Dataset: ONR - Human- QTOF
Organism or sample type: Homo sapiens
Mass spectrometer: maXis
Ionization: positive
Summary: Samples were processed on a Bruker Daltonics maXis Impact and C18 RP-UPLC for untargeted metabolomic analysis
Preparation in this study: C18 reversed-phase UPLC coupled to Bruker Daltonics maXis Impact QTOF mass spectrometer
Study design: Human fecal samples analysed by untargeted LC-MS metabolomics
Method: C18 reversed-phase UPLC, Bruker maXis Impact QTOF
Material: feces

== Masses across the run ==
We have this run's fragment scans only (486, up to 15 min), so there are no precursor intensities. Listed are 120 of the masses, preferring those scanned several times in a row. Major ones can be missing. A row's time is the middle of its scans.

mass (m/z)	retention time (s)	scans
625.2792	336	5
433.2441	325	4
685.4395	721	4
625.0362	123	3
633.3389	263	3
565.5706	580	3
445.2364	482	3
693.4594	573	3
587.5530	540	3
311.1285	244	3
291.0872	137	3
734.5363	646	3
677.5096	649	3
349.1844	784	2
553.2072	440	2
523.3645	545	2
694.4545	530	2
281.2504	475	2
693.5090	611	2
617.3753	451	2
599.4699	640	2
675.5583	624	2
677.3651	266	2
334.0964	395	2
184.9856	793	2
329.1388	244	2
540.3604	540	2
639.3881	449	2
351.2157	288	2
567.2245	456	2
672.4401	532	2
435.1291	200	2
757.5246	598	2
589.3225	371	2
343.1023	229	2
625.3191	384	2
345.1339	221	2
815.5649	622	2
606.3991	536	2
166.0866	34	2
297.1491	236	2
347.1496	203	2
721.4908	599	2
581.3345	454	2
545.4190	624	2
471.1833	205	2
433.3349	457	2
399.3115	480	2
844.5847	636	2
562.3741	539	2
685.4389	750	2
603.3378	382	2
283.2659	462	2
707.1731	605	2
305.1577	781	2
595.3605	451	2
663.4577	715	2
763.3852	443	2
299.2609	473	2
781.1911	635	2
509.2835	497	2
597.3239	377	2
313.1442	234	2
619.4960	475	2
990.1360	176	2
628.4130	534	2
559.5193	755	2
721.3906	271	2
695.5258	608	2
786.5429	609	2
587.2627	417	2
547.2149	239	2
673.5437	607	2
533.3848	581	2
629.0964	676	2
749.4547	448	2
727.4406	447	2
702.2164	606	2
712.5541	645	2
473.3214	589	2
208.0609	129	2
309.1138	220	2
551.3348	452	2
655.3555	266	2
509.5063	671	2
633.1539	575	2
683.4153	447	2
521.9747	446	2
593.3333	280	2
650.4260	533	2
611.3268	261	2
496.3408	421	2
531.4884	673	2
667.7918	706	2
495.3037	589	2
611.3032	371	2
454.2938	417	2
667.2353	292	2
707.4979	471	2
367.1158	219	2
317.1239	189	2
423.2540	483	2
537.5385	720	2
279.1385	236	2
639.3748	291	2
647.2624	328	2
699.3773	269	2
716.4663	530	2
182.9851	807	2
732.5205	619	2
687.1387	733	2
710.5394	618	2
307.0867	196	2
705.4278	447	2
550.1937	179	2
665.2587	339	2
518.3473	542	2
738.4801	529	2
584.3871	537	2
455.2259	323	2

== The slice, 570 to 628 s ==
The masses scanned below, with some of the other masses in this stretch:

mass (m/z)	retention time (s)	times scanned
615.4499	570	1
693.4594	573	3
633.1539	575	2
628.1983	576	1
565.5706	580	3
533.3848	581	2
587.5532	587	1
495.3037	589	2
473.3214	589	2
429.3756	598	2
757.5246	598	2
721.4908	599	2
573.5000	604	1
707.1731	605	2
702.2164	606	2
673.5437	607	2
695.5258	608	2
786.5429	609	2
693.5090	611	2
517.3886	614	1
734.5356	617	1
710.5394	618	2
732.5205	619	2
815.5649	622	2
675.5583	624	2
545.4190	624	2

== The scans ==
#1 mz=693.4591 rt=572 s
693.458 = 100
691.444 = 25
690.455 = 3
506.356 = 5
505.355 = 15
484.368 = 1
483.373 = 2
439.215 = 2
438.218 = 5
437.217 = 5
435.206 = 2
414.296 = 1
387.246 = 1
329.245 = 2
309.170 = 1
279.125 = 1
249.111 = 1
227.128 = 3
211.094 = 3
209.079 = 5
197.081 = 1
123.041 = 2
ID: Ion formula probably C37H66NaO10+. A better scan would help confirm this.

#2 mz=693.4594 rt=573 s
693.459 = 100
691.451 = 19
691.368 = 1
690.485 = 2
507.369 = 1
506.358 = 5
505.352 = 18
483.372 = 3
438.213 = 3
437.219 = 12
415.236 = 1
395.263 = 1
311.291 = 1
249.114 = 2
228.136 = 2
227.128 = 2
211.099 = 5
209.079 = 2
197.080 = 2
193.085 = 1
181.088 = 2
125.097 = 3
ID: Ion formula probably C37H66NaO10+. A better scan would help confirm this.

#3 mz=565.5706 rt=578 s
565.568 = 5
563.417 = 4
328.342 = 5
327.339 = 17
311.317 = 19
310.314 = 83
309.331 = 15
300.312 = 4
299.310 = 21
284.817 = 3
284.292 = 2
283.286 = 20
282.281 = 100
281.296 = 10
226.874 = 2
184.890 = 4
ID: Ion formula probably C36H73N2O2+. A better scan would help confirm this.

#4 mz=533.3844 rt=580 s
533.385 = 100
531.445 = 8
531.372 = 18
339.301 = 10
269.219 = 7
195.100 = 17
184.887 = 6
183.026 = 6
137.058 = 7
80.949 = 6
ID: Ion formula probably C30H54NaO6+. A better scan would help confirm this.

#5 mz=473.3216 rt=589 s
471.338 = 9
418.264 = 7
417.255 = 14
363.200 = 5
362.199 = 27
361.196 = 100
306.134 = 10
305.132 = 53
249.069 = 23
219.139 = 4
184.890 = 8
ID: Likely formula C29H45O3P ([M+H]+, ion C29H46O3P+).

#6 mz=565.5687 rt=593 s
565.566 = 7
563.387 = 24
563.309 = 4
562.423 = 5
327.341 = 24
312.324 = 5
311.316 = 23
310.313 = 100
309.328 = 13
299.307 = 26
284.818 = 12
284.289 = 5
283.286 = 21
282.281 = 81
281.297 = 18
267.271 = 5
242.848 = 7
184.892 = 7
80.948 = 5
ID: Ion formula probably C36H73N2O2+. This spectrum alone may not be enough to confirm it.

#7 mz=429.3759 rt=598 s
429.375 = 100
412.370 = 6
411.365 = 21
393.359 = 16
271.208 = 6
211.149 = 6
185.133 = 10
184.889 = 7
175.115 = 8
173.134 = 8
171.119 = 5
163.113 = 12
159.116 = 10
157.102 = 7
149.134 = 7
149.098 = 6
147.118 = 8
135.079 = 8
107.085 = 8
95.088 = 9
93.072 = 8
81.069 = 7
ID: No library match. No confident formula. Losses from the precursor: H2O to 411.365. Low-mass fragments fit 157.102 C12H13+.

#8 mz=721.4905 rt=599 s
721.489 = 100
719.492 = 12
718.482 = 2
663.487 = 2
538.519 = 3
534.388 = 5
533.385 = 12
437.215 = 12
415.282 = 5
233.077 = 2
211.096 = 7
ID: Ion formula probably C39H70NaO10+.
Peak assignments: 211.096 = C11H15O4+ | 415.282 = C24H40NaO4+ | 437.215 = C21H34NaO8+ | 533.385 = C32H53O6+ | 663.487 = C39H67O8+ | 721.489 = C39H70NaO10+ precursor

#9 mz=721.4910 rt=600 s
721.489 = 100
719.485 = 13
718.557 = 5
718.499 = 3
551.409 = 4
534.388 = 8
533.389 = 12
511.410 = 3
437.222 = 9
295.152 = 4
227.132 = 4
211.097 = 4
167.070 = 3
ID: Ion formula probably C39H70NaO10+. A better scan would help confirm this.

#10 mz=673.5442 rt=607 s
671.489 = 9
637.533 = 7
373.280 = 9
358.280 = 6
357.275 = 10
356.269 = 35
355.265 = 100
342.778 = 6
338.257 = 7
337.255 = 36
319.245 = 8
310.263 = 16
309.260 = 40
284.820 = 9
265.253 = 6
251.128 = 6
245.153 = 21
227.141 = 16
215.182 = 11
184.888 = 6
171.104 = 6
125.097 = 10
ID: Ion formula probably C42H73O6+. This spectrum alone may not be enough to confirm it.

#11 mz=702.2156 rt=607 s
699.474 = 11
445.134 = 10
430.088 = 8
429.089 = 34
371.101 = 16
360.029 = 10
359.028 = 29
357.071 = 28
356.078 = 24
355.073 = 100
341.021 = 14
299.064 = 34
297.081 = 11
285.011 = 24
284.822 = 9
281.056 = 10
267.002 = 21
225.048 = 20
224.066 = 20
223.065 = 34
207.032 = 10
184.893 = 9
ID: Likely siloxane background ion. Confidence 0.95.

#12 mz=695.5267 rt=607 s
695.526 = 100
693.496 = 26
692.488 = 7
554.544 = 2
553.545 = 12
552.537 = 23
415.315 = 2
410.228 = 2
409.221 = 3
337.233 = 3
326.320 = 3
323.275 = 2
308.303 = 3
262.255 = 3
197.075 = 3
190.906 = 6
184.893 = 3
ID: Likely inorganic or metal-containing ion. Confidence 0.80.

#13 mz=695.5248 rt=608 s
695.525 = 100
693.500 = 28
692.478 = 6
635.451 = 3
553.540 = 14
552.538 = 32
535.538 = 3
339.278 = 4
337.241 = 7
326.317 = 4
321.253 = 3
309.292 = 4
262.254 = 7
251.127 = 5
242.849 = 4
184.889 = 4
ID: The ion is C42H72NaO6+. Another ion of the same compound would help confirm this.

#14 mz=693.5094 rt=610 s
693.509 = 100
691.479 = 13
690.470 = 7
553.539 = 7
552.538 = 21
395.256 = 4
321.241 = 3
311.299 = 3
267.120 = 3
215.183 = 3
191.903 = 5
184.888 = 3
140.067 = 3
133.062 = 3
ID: Ion formula probably C37H74O9P+. Another ion of the same compound would help confirm this.

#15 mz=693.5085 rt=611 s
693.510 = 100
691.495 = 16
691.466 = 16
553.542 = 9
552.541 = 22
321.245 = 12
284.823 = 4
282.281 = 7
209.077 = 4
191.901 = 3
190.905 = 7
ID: Ion formula probably C37H74O9P+. Another ion of the same compound would help confirm this.

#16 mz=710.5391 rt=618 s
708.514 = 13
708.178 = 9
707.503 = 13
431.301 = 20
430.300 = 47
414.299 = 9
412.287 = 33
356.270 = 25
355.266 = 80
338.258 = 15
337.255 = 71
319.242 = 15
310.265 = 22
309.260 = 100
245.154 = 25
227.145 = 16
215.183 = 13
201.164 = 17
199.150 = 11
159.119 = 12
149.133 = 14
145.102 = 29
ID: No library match. No confident formula. Low-mass fragments fit 149.133 C11H17+.

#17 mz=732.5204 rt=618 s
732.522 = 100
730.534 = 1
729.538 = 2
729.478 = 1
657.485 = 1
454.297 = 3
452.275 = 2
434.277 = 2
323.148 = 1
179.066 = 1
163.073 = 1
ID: The ion is C44H71NNaO6+. Another ion of the same compound would help confirm this.

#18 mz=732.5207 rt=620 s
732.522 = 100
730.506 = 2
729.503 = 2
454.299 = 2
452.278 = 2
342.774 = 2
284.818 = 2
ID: The ion is C44H71NNaO6+. Another ion of the same compound would help confirm this.

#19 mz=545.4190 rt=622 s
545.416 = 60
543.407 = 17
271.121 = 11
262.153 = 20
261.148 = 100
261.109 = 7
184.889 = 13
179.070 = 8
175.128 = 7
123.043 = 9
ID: Likely formula C32H58O5 ([M+Na]+, ion C32H58NaO5+). Confidence 0.85.
Ranked candidates for C32H58O5 [M+Na]+: CCCCCCCCCCCCCCCCCC(=O)OC1CCC(C)C23OC(C)C(CC(O)C12C)C3O (in silico) 0.04 | CCCCCCCCCCCCCCCCCC(=O)OC1CCC(O)C2CC(=O)OC(C)CCCCC12 (in silico) 0.03 | CCCCCCCCCCCCCCCCCOC1OC2OC3(C)CCC4C(C)CCC(C1C)C24OO3 (in silico) 0.03 | none of these 0.90
Peak assignments: 123.043 = C7H7O2+ | 179.070 = C10H11O3+ | 261.148 = C16H21O3+ | 545.416 = C32H58NaO5+ precursor

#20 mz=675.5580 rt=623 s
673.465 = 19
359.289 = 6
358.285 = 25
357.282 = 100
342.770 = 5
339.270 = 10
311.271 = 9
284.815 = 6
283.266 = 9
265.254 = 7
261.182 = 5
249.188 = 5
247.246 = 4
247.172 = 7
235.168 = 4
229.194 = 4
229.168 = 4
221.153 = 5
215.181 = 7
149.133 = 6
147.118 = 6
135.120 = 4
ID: Ion formula probably C42H75O6+. A better scan would help confirm this.

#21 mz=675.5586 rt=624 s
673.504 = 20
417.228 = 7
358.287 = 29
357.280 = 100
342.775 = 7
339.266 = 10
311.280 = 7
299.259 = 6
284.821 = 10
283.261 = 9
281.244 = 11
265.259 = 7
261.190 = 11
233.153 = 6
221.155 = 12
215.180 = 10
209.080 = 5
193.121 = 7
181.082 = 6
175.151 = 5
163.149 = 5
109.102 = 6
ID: Ion formula probably C42H75O6+. Confidence 0.81.
Peak assignments: 109.102 = C8H13+ | 163.149 = C12H19+ | 209.080 = C11H13O4+ | 215.180 = C16H23+ | 233.153 = C15H21O2+ | 299.259 = C18H35O3+ | 357.280 = C24H37O2+ | 358.287 = C24H38O2+•

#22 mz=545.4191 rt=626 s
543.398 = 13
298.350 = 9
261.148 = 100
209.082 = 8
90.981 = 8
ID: Likely formula C32H58O5 ([M+Na]+, ion C32H58NaO5+). A better scan would help confirm this. Confidence 0.82.
Peak assignments: 209.082 = C11H13O4+ | 261.148 = C14H22NaO3+

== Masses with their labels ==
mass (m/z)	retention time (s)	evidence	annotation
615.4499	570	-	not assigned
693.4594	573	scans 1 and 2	tentatively C37H66NaO10+
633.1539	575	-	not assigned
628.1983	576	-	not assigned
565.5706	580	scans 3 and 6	tentatively C36H73N2O2+
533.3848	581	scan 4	tentatively C30H54NaO6+
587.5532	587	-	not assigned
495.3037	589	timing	probably [M+Na]+ of the molecule that gives 473.3214 (C29H45O3P)
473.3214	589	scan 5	probably C29H45O3P [M+H]+
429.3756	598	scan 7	not assigned
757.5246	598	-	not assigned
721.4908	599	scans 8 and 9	tentatively C39H70NaO10+
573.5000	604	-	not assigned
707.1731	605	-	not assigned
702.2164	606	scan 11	probably a siloxane background ion
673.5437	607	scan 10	tentatively C42H73O6+
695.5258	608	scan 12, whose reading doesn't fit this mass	not assigned
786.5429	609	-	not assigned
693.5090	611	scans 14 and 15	tentatively C37H74O9P+
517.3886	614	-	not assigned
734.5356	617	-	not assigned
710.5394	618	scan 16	not assigned
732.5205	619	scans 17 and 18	probably C44H71NNaO6+
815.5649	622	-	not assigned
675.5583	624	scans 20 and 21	tentatively C42H75O6+
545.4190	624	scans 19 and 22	probably C32H58O5 [M+Na]+

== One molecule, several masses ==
- At 589 s, 2 masses probably come from one molecule, C29H45O3P: 473.3214 [M+H]+ and 495.3037 [M+Na]+.